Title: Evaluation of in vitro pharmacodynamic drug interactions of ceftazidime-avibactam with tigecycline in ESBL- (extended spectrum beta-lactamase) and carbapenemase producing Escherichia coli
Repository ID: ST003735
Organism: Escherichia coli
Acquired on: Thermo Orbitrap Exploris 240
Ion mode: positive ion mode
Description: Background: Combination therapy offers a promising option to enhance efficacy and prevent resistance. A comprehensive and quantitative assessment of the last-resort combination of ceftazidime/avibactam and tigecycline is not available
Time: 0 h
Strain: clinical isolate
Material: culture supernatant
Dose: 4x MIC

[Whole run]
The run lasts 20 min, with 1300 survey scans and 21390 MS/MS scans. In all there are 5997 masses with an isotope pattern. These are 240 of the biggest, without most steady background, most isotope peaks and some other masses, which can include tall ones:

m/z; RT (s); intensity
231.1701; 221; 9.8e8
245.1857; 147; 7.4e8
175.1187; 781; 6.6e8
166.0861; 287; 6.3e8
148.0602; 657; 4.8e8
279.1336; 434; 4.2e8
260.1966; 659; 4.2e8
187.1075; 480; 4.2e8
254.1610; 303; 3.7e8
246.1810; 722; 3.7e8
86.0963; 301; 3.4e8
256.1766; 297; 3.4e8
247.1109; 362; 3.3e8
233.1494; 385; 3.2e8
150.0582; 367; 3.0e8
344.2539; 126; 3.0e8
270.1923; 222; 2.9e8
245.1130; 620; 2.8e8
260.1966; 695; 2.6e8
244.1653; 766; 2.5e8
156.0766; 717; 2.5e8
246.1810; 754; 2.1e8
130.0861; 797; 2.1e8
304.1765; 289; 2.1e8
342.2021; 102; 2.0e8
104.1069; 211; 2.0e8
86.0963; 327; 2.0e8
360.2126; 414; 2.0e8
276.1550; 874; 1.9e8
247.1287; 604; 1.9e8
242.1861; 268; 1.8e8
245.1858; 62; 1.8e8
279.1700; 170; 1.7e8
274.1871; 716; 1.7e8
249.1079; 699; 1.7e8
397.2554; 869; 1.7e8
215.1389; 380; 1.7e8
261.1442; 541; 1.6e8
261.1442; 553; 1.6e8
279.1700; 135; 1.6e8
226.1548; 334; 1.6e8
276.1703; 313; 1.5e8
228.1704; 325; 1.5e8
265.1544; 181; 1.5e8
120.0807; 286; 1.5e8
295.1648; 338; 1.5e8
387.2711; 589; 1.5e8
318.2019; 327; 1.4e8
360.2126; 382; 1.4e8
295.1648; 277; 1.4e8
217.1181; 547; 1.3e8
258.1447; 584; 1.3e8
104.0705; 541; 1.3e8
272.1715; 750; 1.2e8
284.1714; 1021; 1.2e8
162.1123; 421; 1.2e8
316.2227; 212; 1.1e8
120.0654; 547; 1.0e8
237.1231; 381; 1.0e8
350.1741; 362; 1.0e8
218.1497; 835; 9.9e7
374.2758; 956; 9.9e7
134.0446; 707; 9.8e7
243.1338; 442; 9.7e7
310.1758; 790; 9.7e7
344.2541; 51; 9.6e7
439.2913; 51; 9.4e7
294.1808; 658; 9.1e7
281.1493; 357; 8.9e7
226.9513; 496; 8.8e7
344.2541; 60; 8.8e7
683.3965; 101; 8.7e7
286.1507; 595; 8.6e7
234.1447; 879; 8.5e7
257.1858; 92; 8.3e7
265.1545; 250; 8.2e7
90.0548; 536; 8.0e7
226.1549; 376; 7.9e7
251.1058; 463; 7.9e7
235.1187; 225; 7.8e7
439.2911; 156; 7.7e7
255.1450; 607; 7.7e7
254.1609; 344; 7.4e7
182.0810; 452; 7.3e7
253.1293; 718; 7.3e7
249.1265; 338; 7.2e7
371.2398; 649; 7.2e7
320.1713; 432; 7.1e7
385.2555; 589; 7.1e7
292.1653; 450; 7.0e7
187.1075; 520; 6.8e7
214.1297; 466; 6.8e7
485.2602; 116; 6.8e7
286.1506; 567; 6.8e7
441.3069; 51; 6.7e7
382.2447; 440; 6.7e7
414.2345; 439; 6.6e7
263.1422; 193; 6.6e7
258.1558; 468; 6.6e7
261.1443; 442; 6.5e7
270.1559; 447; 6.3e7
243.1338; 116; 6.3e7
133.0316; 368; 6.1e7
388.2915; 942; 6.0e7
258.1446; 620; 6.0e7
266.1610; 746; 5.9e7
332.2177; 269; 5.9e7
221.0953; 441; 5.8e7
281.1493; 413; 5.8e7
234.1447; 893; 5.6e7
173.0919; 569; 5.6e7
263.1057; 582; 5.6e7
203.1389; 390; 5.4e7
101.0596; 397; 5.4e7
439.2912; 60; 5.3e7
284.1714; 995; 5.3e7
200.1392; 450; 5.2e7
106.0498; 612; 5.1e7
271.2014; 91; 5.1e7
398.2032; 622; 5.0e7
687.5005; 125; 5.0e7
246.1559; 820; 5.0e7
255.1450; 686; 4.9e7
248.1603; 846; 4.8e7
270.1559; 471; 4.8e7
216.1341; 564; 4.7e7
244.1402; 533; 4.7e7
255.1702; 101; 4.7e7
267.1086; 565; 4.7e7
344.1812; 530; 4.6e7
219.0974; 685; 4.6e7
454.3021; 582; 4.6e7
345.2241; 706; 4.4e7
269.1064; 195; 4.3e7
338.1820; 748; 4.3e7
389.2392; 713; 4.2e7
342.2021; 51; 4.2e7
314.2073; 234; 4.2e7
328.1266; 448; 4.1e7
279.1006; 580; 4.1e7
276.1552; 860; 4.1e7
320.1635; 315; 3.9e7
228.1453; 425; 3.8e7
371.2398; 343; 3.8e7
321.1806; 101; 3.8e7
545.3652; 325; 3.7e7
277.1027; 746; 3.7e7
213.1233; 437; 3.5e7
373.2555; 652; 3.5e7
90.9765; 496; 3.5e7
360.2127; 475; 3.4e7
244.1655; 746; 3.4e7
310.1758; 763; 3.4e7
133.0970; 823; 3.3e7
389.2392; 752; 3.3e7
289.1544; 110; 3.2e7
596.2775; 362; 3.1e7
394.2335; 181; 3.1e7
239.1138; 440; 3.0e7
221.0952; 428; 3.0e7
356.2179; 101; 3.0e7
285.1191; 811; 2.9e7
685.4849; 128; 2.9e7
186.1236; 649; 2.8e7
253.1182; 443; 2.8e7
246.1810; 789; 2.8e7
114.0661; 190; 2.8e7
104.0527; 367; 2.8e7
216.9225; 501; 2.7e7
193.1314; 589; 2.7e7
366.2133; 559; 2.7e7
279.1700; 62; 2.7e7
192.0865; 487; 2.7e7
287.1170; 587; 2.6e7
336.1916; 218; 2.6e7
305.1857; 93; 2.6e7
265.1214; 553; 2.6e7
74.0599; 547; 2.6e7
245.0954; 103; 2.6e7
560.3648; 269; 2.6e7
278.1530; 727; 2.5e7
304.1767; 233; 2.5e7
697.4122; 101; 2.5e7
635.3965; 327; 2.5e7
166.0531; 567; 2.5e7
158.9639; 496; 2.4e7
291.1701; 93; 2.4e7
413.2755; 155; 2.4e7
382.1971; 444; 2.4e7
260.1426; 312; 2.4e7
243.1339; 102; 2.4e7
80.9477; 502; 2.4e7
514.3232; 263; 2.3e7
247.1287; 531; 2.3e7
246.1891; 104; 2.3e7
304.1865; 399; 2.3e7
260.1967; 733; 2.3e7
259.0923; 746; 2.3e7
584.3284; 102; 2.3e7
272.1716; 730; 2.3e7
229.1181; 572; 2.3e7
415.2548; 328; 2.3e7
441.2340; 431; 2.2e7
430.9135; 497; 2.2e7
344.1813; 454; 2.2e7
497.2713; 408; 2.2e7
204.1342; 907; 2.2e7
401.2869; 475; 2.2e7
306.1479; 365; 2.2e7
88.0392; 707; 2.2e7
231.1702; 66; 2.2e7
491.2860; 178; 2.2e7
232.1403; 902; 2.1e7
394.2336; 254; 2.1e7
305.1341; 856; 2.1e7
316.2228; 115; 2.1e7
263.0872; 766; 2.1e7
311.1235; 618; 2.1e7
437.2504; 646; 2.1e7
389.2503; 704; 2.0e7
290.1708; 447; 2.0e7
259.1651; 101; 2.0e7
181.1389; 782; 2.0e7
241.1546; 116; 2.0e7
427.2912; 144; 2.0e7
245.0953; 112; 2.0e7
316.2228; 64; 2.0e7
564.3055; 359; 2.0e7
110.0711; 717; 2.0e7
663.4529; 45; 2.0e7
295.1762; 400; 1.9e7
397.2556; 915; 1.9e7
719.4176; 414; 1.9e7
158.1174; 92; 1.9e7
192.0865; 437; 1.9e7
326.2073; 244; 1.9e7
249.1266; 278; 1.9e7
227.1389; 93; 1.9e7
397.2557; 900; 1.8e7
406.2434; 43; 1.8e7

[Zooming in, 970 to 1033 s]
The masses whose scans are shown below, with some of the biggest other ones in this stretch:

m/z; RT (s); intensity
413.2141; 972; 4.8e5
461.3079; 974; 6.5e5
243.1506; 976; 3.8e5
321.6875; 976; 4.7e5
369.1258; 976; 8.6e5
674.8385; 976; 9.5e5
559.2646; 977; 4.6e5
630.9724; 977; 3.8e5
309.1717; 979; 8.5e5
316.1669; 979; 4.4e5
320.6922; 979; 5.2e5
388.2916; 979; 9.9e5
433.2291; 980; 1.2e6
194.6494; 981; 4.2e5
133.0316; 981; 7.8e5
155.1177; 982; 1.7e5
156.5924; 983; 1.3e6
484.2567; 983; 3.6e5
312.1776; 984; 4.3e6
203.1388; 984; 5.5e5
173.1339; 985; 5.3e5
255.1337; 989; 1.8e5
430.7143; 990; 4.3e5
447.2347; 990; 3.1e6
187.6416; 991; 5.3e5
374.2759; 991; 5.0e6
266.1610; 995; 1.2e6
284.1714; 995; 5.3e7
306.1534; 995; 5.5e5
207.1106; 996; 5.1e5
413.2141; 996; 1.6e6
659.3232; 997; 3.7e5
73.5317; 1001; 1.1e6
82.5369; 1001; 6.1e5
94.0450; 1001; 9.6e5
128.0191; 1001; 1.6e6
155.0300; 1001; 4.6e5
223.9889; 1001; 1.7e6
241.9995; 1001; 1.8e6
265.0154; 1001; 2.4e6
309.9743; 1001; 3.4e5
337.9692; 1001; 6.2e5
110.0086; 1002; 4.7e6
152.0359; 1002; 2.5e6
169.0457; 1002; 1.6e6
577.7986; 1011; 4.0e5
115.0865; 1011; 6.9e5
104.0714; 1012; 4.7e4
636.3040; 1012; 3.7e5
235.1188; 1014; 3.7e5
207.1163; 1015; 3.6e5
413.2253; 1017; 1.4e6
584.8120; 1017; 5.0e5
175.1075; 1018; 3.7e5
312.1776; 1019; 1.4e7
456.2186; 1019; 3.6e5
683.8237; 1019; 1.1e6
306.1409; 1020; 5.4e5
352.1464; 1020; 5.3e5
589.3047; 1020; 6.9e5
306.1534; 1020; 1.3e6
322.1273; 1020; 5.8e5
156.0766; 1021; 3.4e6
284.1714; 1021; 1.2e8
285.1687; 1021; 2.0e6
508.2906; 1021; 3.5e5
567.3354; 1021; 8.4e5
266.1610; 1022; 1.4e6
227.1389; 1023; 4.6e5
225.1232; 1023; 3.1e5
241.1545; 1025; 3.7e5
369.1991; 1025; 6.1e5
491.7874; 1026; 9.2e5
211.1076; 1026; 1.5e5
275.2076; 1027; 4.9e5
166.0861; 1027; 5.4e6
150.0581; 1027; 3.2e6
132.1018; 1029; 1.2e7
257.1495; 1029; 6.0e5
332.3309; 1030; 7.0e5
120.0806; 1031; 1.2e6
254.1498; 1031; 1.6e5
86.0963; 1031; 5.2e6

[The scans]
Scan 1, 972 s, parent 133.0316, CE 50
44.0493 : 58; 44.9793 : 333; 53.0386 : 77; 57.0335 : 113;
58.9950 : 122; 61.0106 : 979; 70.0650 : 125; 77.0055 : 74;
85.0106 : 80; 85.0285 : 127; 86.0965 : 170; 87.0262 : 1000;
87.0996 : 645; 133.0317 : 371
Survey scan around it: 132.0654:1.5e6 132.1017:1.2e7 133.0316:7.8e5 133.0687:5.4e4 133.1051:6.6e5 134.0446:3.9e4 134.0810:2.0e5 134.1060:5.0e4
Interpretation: Losses from the precursor: CH2O2 to 87.0262. Low-mass fragments fit 85.0285 C4H5O2+, 57.0335 C3H5O+, 53.0386 C4H5+. No formula scored well. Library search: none. The spectrum may be mixed.

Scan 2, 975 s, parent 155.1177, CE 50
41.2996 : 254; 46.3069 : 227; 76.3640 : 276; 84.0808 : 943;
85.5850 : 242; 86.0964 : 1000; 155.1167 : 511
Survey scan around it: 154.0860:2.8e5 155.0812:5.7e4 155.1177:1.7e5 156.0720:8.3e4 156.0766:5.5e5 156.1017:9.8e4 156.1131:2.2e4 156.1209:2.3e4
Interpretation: Composition C8H15N2O+; not identified further. (p = 1.00).
Fragment ions:
- 84.0808 C5H10N+ (C3H5NO lost)
- 86.0964 C5H12N+ (C3H3NO lost)
- 155.1167 C8H15N2O+ precursor

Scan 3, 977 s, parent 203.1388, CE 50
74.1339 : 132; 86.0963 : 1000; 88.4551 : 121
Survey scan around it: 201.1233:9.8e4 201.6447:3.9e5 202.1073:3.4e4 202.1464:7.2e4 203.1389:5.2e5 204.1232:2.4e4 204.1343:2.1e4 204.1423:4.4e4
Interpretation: Ion C9H19N2O3+, likely [M+H]+ of C9H18N2O3; structure open. This scan alone may not settle the call. (p = 0.93).
Fragment ions:
- 86.0963 C5H12N+
Candidates for C9H18N2O3 [M+H]+, with the chance of each:
- 0.22 Ala-Ile, CCC(C)C(NC(=O)C(C)N)C(=O)O
- 0.04 Ala-Leu, CC(C)CC(NC(=O)C(C)N)C(=O)O
- 0.74 something else

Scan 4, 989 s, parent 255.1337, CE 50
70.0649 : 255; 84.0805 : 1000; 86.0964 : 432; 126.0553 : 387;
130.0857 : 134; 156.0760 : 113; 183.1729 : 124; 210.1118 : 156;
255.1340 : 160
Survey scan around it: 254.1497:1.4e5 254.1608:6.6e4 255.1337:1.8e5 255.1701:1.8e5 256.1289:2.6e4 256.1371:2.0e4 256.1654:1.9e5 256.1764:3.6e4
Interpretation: Composition C12H19N2O4+; not identified further. (p = 0.99).
Fragment ions:
- 70.0649 C4H8N+
- 84.0805 C5H10N+
- 86.0964 C5H12N+
- 126.0553 C6H8NO2+
- 130.0857 C6H12NO2+
- 210.1118 C11H16NO3+ (CH3NO lost)
- 255.1340 C12H19N2O4+ precursor
Candidates for C12H18N2O4 [M+H]+, with the chance of each:
- 0.13 Pyridosine, Cc1cc(=O)c(O)cn1CCCCC(N)C(=O)O
- 0.87 something else

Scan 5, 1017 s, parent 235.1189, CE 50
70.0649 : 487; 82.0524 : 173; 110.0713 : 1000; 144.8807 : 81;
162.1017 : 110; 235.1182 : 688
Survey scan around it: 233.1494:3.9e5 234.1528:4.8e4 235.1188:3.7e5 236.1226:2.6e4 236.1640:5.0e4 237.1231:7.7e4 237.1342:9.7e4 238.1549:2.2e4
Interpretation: [M+H]+ of C11H14N4O2, probably Cyclo(his-pro), O=C1C(Cc2cnc[nH]2)N=C(O)C2CCCN12. (p = 0.85). Likely class: Carboxylic acids and derivatives.
Fragment ions:
- 70.0649 C4H8N+ pyrrolinium (proline/pyrrolidine immonium)
- 110.0713 C5H8N3+ histidine immonium
- 162.1017 C9H12N3+ (C2H3NO2 lost)
- 235.1182 C11H15N4O2+ precursor
Candidates for C11H14N4O2 [M+H]+, with the chance of each:
- 0.85 Cyclo(his-pro), O=C1C(Cc2cnc[nH]2)N=C(O)C2CCCN12
- 0.15 something else

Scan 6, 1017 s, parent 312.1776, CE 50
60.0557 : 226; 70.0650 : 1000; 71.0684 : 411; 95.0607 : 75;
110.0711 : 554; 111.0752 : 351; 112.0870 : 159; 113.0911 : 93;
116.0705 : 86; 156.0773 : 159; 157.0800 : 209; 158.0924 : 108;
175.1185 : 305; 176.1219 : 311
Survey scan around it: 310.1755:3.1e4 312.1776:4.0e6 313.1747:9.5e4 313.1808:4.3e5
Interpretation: Ion C12H22N7O3+, likely [M+H]+ of C12H21N7O3; structure open. (p = 0.84).
Fragment ions:
- 70.0650 C4H8N+
- 95.0607 C5H7N2+
- 110.0711 C5H8N3+
- 112.0870 C5H10N3+
- 116.0705 C5H10NO2+
- 156.0773 C6H10N3O2+
- 158.0924 C6H12N3O2+
- 175.1185 C6H15N4O2+

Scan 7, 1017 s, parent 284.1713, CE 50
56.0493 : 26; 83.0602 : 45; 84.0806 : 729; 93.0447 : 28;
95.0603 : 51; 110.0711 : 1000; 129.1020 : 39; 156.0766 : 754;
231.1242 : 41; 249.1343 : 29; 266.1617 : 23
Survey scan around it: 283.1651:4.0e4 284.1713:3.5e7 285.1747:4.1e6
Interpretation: [M+H]+ of C12H21N5O3; probably lysylhistidine, NCCCCC(N)C(=O)NC(Cc1cnc[nH]1)C(=O)O or a near isomer. (p = 0.72).
Fragment ions:
- 83.0602 C4H7N2+
- 84.0806 C5H10N+
- 95.0603 C5H7N2+
- 110.0711 C5H8N3+
- 156.0766 C6H10N3O2+
- 231.1242 C12H15N4O+ (2 H2O + NH3 lost)

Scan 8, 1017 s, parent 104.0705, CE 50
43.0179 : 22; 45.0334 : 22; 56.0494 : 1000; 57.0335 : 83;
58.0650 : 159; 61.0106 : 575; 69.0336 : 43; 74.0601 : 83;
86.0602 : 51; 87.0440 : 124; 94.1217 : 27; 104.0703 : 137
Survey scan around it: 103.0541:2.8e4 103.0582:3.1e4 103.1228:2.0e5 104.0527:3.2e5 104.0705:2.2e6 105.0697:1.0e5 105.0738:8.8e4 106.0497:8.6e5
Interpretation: Ion C4H10NO2+, likely [M+H]+ of C4H9NO2; structure open. (p = 0.86).
Fragment ions:
- 56.0494 C3H6N+ (CH4O2 lost)
- 57.0335 C3H5O+ (CH5NO lost)
- 58.0650 C3H8N+ (CH2O2 lost)
- 69.0336 C4H5O+ (H2O + NH3 lost)
- 74.0601 C3H8NO+ (CH2O lost)
- 86.0602 C4H8NO+ (H2O lost)
- 87.0440 C4H7O2+ (NH3 lost)
- 104.0703 C4H10NO2+ precursor
Candidates for C4H9NO2 [M+H]+, with the chance of each:
- 0.11 (3-aminooxetan-3-yl)methanol, NC1(CO)COC1
- 0.89 something else

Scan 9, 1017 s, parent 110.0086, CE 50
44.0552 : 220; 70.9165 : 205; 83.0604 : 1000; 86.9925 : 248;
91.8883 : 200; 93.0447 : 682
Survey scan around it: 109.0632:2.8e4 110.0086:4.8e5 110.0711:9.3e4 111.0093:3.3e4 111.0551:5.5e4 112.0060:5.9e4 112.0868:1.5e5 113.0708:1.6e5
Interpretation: Likely magnesium adduct ion: MgC3H4NO2+. This scan alone may not settle the call. (p = 0.79)

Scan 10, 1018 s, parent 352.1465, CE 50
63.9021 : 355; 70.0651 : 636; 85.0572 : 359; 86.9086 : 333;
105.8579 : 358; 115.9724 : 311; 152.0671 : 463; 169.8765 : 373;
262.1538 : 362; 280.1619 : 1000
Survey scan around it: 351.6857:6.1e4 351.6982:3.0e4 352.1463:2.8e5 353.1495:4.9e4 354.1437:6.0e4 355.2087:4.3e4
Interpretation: Ion formula probably C17H20F2N3O3+. Some main peaks are unassigned, so the spectrum may be mixed.

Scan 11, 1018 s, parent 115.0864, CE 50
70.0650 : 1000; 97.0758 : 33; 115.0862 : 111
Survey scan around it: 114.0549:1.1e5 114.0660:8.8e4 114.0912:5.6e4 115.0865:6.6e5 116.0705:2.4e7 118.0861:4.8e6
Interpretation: Composition C5H11N2O+; not identified further. (p = 1.00). Likely class: Carboxylic acids and derivatives.
Fragment ions:
- 70.0650 C4H8N+ (CH3NO lost)
- 115.0862 C5H11N2O+ precursor

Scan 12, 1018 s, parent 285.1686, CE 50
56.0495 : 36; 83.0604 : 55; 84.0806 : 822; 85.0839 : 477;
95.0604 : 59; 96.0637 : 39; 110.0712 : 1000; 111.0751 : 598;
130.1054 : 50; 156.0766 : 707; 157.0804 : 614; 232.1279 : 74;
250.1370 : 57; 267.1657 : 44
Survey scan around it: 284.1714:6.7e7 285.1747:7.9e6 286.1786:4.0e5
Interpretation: Low-mass fragments fit 156.0766 C6H10N3O2+, 110.0712 C5H8N3+, 95.0604 C5H7N2+, 84.0806 C5H10N+, 83.0604 C4H7N2+. Possible markers: 110.0712 (histidine immonium), 84.0806 (lysine or pipecolate immonium). No formula scored well. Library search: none. The spectrum may be mixed.

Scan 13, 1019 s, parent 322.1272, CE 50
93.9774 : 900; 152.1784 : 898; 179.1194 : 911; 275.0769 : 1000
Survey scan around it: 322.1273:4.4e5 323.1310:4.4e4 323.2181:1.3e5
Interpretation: Appears at about the same time as scan 7, and together they fit one molecule, C12H21N5O3, as [M+H]+ there and [M+K]+ here. That would make the ion C12H21KN5O3+.
Fragment ions:
- 275.0769 C10H14KN5O2+•

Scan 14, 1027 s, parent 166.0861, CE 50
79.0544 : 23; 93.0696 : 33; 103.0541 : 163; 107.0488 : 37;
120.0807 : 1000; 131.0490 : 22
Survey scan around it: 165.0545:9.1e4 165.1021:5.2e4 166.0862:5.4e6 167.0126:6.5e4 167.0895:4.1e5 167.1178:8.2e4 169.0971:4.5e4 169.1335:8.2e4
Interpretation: [M+H]+, C9H11NO2, NC(Cc1ccccc1)C(=O)O, Phenylalanine [level 2].
Fragment ions:
- 79.0544 C6H7+ (C3H5NO2 lost)
- 93.0696 C7H9+ (C2H3NO2 lost)
- 103.0541 C8H7+ (CH5NO2 lost)
- 107.0488 C7H7O+ (C2H5NO lost)
- 120.0807 C8H10N+ (CH2O2 lost)
- 131.0490 C9H7O+ (H2O + NH3 lost)

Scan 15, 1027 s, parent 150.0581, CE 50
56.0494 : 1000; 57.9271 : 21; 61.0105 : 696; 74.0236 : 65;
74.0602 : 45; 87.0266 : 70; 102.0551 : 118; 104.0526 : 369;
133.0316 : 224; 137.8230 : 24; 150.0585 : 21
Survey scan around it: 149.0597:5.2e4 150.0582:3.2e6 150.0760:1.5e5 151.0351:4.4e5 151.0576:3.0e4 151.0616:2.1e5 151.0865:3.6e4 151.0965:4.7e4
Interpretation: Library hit: Methionine; C5H11NO2S; [M+H]+; CSCCC(N)C(=O)O.
Fragment ions:
- 56.0494 C3H6N+ (C2H6O2S lost)
- 61.0105 C2H5S+ (C3H7NO2 lost)
- 74.0236 C2H4NO2+ (C3H8S lost)
- 74.0602 C3H8NO+ (C2H4OS lost)
- 87.0266 C4H7S+ (CH5NO2 lost)
- 102.0551 C4H8NO2+ (CH4S lost)
- 104.0526 C4H10NS+ (CH2O2 lost)
- 133.0316 C5H9O2S+ (NH3 lost)
- 150.0585 C5H12NO2S+ precursor

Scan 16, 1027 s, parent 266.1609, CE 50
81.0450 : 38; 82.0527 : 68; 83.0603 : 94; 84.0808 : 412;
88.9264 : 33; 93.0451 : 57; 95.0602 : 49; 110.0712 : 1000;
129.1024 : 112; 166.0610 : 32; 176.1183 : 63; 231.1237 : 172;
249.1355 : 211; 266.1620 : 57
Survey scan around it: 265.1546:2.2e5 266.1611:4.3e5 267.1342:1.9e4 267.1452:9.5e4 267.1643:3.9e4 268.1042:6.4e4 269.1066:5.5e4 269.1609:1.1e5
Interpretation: Composition C12H20N5O2+; not identified further. (p = 0.95). Likely class: Carboxylic acids and derivatives.
Fragment ions:
- 83.0603 C4H7N2+
- 84.0808 C5H10N+
- 93.0451 C5H5N2+
- 95.0602 C5H7N2+
- 110.0712 C5H8N3+
- 129.1024 C6H13N2O+
- 176.1183 C10H14N3+ (C2H6N2O2 lost)
- 231.1237 C12H15N4O+ (H2O + NH3 lost)
- 266.1620 C12H20N5O2+ precursor

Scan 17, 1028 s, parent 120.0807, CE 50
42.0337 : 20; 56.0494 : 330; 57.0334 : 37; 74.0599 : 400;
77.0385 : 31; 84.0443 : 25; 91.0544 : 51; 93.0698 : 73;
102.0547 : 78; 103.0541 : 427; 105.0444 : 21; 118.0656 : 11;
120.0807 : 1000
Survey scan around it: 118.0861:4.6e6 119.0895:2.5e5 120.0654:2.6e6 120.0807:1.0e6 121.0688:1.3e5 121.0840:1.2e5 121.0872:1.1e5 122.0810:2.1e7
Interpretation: Composition C8H10N+; not identified further. Possibly formed in the source. (p = 1.00).
Fragment ions:
- 42.0337 C2H4N+ (C6H6 lost)
- 56.0494 C3H6N+ (C5H4 lost)
- 77.0385 C6H5+ (C2H5N lost)
- 91.0544 C7H7+ (CH3N lost)
- 93.0698 C7H9+ (HCN lost)
- 103.0541 C8H7+ (NH3 lost)
- 120.0807 C8H10N+ precursor

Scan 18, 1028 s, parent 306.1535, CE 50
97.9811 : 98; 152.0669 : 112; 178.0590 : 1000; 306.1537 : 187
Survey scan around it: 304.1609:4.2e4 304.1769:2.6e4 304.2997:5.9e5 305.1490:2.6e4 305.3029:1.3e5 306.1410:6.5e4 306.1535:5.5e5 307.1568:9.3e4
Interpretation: Comes out with scan 7, and together they fit one molecule, C12H21N5O3, as [M+H]+ there and [M+Na]+ here. The ion is then C12H21N5NaO3+.
Fragment ions:
- 178.0590 C6H9N3NaO2+
- 306.1537 C12H21N5NaO3+ precursor

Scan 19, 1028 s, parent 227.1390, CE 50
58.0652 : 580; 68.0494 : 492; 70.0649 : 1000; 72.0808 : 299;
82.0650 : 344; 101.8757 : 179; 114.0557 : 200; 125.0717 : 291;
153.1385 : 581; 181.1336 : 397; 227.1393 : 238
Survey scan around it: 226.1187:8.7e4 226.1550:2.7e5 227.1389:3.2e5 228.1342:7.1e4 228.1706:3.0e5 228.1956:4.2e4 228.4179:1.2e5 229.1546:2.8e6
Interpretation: Ion C11H19N2O3+, likely [M+H]+ of C11H18N2O3; structure open. (p = 0.95).
Fragment ions:
- 58.0652 C3H8N+
- 68.0494 C4H6N+
- 70.0649 C4H8N+
- 72.0808 C4H10N+
- 82.0650 C5H8N+
- 114.0557 C5H8NO2+
- 125.0717 C6H9N2O+
- 153.1385 C9H17N2+ (C2H2O3 lost)
- 181.1336 C10H17N2O+ (CH2O2 lost)
- 227.1393 C11H19N2O3+ precursor
Candidates for C11H18N2O3 [M+H]+, with the chance of each:
- 0.12 cyclo(L-Leu-L-4-Hyp), CC(C)CC1NC(=O)C2CC(O)CN2C1=O
- 0.10 CC(C)CC1NC(=O)C2C(O)CCN2C1=O
- 0.07 CCC(C)C1NC(=O)C2C(O)CCN2C1=O
- 0.04 CCC(C)C1NC(=O)C2CCC(O)N2C1=O
- 0.04 Staphyloamide A, CCC(C)C1NC(=O)C2(O)CCCN2C1=O
- 0.63 something else

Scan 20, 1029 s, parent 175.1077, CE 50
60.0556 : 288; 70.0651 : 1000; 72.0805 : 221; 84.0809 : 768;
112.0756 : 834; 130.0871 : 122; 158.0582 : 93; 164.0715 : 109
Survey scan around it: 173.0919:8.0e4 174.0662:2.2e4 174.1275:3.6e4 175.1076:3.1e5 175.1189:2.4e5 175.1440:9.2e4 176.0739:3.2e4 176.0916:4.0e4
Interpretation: Composition C7H15N2O3+; not identified further. (p = 0.99). Likely class: Carboxylic acids and derivatives.
Fragment ions:
- 70.0651 C4H8N+
- 72.0805 C4H10N+
- 84.0809 C5H10N+ (C2H5NO3 lost)
- 112.0756 C6H10NO+ (CH5NO2 lost)
- 130.0871 C6H12NO2+ (CH3NO lost)
Candidates for C7H14N2O3 [M+H]+, with the chance of each:
- 0.20 N-epsilon-Formyl-L-lysine, NC(CCCCNC=O)C(=O)O
- 0.80 something else

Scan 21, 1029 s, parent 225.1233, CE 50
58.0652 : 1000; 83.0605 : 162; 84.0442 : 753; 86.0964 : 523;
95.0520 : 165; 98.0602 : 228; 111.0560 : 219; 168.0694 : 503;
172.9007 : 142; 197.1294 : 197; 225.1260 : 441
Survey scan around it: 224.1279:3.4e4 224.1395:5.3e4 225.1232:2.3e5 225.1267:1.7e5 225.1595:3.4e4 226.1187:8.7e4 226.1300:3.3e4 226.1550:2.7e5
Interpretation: Composition C11H17N2O3+; not identified further. (p = 0.99).
Fragment ions:
- 58.0652 C3H8N+
- 83.0605 C4H7N2+
- 84.0442 C4H6NO+
- 86.0964 C5H12N+
- 98.0602 C5H8NO+
- 111.0560 C5H7N2O+

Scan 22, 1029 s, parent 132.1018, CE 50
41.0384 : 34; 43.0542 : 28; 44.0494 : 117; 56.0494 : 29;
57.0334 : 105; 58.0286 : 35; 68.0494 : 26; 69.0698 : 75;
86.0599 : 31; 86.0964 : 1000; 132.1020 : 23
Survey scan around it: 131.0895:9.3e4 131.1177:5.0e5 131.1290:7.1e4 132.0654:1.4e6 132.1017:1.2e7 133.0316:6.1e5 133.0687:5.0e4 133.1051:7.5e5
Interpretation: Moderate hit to Leucine, CC(C)CC(N)C(=O)O; C6H13NO2 as [M+H]+. The formula is firmer than the structure. Alternative with the same formula: Norleucine (CCCCC(N)C(=O)O).
Fragment ions:
- 41.0384 C3H5+ (C3H9NO2 lost)
- 43.0542 C3H7+ (C3H7NO2 lost)
- 44.0494 C2H6N+ (C4H8O2 lost)
- 69.0698 C5H9+ (CH5NO2 lost)
- 86.0964 C5H12N+ (CH2O2 lost)
- 132.1020 C6H14NO2+ precursor

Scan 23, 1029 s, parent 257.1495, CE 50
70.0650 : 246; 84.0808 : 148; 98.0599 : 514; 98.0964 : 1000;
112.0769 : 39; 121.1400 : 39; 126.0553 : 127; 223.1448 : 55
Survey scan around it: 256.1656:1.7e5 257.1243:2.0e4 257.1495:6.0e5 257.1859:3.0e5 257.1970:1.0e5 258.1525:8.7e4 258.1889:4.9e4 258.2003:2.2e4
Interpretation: Ion C12H21N2O4+, likely [M+H]+ of C12H20N2O4; structure open. (p = 0.76).
Fragment ions:
- 70.0650 C4H8N+
- 84.0808 C5H10N+
- 98.0599 C5H8NO+
- 98.0964 C6H12N+
- 126.0553 C6H8NO2+
Candidates for C12H20N2O4 [M+H]+, with the chance of each:
- 0.10 CCC(C)C(NC(=O)CN1CCCC1=O)C(=O)O
- 0.06 CC(C)CC(NC(=O)C1CCCN1C=O)C(=O)O (in silico)
- 0.05 CCC(C)C(NC(=O)C1CCCN1C=O)C(=O)O (in silico)
- 0.03 CC(C)CC(NC(=O)CN1CCCC1=O)C(=O)O
- 0.76 something else

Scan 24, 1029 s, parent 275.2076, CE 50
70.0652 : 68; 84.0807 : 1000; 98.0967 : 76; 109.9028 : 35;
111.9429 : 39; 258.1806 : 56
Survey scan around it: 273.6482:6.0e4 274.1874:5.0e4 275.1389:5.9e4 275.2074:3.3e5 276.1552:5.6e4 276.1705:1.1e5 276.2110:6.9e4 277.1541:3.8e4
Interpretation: Ion C12H27N4O3+, likely [M+H]+ of C12H26N4O3; structure open. (p = 0.80).
Fragment ions:
- 70.0652 C4H8N+
- 84.0807 C5H10N+
- 98.0967 C6H12N+
- 258.1806 C12H24N3O3+ (NH3 lost)

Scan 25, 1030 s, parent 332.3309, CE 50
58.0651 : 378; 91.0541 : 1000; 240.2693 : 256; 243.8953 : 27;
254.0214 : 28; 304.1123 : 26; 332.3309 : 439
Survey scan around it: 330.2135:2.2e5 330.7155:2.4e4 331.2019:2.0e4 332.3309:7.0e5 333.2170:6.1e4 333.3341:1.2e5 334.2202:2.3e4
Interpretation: Benzyl-dimethyl-tetradecylammonium, CCCCCCCCCCCCCC[N+](C)(C)Cc1ccccc1 or a close isomer (C23H42N, [M]+). (p = 0.96).
Fragment ions:
- 58.0651 C3H8N+
- 91.0541 C7H7+
- 240.2693 C16H34N+ (C7H8 lost)
- 332.3309 C23H42N+ precursor

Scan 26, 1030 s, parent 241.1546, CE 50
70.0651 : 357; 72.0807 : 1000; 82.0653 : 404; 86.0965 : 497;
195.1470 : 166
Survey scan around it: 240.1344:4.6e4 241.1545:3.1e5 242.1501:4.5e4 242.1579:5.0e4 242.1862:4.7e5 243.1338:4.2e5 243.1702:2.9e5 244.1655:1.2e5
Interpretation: Composition C12H21N2O3+; not identified further. (p = 1.00).
Fragment ions:
- 70.0651 C4H8N+
- 72.0807 C4H10N+
- 82.0653 C5H8N+
- 86.0965 C5H12N+

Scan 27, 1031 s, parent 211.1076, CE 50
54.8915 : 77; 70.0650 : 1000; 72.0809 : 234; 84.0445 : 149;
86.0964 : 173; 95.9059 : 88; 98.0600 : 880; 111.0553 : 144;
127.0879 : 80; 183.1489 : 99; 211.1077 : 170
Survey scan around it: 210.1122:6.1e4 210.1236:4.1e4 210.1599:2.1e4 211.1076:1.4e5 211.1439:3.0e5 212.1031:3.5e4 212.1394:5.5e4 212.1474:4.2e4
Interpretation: Composition C10H15N2O3+; not identified further. (p = 0.99).
Fragment ions:
- 70.0650 C4H8N+
- 72.0809 C4H10N+
- 84.0445 C4H6NO+
- 86.0964 C5H12N+
- 98.0600 C5H8NO+
- 111.0553 C5H7N2O+
- 211.1077 C10H15N2O3+ precursor
Candidates for C10H14N2O3 [M+H]+, with the chance of each:
- 0.10 Cyclic-Pro-hyp, O=C1C2CC(O)CN2C(=O)C2CCCN12
- 0.90 something else

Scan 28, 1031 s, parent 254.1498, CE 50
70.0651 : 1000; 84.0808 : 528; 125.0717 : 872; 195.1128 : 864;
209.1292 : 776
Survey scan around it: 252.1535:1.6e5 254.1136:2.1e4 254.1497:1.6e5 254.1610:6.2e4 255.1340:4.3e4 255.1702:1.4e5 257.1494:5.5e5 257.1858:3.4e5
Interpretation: Composition C12H20N3O3+; not identified further. (p = 0.92).
Fragment ions:
- 70.0651 C4H8N+
- 84.0808 C5H10N+
- 125.0717 C6H9N2O+
- 195.1128 C10H15N2O2+ (C2H5NO lost)
- 209.1292 C11H17N2O2+ (CH3NO lost)

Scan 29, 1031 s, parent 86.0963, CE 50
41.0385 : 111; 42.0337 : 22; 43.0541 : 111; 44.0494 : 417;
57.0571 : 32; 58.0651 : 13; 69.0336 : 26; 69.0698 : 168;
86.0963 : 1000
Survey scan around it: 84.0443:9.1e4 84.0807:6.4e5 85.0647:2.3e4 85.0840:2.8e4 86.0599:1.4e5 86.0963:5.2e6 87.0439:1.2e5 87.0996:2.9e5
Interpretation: Composition C5H12N+; not identified further. (p = 1.00).
Fragment ions:
- 41.0385 C3H5+ (C2H7N lost)
- 42.0337 C2H4N+ (C3H8 lost)
- 43.0541 C3H7+ (C2H5N lost)
- 44.0494 C2H6N+ (C3H6 lost)
- 69.0698 C5H9+ (NH3 lost)
- 86.0963 C5H12N+ precursor

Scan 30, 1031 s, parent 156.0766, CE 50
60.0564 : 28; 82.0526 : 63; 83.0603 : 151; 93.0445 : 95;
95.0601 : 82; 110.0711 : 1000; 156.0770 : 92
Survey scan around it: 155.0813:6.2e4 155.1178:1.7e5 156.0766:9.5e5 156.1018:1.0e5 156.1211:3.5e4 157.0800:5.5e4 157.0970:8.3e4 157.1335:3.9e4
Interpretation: [M+H]+, C6H9N3O2, c1nc[nH]c1CC(N)C(=O)O, histidine [level 2].
Fragment ions:
- 83.0603 C4H7N2+ from *Cc1cnc[nH]1
- 93.0445 C5H5N2+ (CH5NO2 lost)
- 95.0601 C5H7N2+ (CH3NO2 lost)
- 110.0711 C5H8N3+ histidine immonium
- 156.0770 C6H10N3O2+ precursor

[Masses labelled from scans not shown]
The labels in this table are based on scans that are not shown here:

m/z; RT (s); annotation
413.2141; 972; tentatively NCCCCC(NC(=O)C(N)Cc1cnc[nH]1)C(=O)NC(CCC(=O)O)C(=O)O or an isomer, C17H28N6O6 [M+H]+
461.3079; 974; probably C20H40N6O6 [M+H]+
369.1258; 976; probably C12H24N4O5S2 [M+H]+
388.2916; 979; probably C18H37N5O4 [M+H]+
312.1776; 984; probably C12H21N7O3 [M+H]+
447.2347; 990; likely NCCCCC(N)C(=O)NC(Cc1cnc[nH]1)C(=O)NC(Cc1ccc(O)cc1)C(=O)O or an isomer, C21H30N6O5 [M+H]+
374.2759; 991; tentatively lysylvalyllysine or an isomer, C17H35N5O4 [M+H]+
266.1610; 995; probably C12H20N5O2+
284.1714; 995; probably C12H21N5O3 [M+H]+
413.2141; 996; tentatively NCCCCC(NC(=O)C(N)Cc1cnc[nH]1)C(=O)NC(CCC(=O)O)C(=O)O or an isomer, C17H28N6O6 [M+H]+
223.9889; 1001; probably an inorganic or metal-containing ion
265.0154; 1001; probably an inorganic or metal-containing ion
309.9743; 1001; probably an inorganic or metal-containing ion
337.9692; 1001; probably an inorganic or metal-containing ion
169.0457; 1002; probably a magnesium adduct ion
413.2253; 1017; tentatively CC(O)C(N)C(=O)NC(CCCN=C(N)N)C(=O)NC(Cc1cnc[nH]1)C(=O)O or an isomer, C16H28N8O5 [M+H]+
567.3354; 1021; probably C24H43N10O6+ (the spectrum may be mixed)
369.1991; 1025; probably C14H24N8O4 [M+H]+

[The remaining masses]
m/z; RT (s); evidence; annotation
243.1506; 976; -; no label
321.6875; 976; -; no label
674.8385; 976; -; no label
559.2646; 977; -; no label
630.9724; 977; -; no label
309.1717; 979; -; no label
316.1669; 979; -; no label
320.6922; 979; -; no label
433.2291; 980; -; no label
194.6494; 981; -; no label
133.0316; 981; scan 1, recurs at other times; no label (perhaps background, or a peak's tail)
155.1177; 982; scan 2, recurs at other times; C8H15N2O+ (perhaps background, or a peak's tail)
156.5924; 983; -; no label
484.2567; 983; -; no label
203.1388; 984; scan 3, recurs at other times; probably C9H18N2O3 [M+H]+ (perhaps background, or a peak's tail)
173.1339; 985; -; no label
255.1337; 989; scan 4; C12H19N2O4+
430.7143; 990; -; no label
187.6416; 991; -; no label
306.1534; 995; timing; probably [M+Na]+ of the molecule that gives 284.1714 (C12H21N5O3)
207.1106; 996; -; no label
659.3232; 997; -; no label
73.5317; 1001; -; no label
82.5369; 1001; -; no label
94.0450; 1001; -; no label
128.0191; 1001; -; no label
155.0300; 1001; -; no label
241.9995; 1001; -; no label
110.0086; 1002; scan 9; probably a magnesium adduct ion
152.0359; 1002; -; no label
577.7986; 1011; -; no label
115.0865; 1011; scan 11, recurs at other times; C5H11N2O+ (perhaps background, or a peak's tail)
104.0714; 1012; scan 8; probably C4H9NO2 [M+H]+
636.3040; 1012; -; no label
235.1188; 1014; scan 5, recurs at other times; likely Cyclo(his-pro), C11H14N4O2 [M+H]+ (perhaps background, or a peak's tail)
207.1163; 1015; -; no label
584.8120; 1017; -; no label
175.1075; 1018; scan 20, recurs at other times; C7H15N2O3+ (perhaps background, or a peak's tail)
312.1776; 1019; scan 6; probably C12H21N7O3 [M+H]+
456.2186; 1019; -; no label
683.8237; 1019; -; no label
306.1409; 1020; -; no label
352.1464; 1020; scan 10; tentatively C17H20F2N3O3+ (the spectrum may be mixed)
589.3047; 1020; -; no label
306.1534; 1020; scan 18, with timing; probably [M+Na]+ of the molecule that gives 284.1714 (likely lysylhistidine or an isomer)
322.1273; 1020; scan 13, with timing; probably [M+K]+ of the molecule that gives 284.1714 (likely lysylhistidine or an isomer)
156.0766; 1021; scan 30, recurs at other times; putatively histidine, C6H9N3O2 [M+H]+ (perhaps background, or a peak's tail)
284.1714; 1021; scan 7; likely lysylhistidine or an isomer, C12H21N5O3 [M+H]+
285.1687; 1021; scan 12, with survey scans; probably an isotope peak of 284.1714
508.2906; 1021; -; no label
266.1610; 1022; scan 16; C12H20N5O2+
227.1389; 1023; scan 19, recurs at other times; probably C11H18N2O3 [M+H]+ (perhaps background, or a peak's tail)
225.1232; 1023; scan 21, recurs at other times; C11H17N2O3+ (perhaps background, or a peak's tail)
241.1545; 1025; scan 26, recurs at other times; C12H21N2O3+ (perhaps background, or a peak's tail)
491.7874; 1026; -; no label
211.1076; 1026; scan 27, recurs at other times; C10H15N2O3+ (perhaps background, or a peak's tail)
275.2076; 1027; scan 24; probably C12H26N4O3 [M+H]+
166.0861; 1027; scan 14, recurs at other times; putatively Phenylalanine, C9H11NO2 [M+H]+ (perhaps background, or a peak's tail)
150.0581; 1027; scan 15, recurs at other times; putatively Methionine, C5H11NO2S [M+H]+ (perhaps background, or a peak's tail)
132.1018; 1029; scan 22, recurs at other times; tentatively Leucine or an isomer, C6H13NO2 [M+H]+ (perhaps background, or a peak's tail)
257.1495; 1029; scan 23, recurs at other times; probably C12H20N2O4 [M+H]+ (perhaps background, or a peak's tail)
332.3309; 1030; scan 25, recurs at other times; Benzyl-dimethyl-tetradecylammonium or an isomer, C23H42N [M]+, usually a lab contaminant (perhaps background, or a peak's tail)
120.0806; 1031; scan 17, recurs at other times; C8H10N+ (perhaps background, or a peak's tail)
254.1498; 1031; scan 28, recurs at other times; C12H20N3O3+ (perhaps background, or a peak's tail)
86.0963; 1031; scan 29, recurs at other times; C5H12N+ (perhaps background, or a peak's tail)

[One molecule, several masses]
- At 995 s, 2 masses probably come from one molecule, C12H21N5O3: 284.1714 [M+H]+ and 306.1534 [M+Na]+.
- At 1021 s, 3 masses probably come from one molecule, likely lysylhistidine or an isomer (C12H21N5O3): 284.1714 [M+H]+, 306.1534 [M+Na]+ and 322.1273 [M+K]+.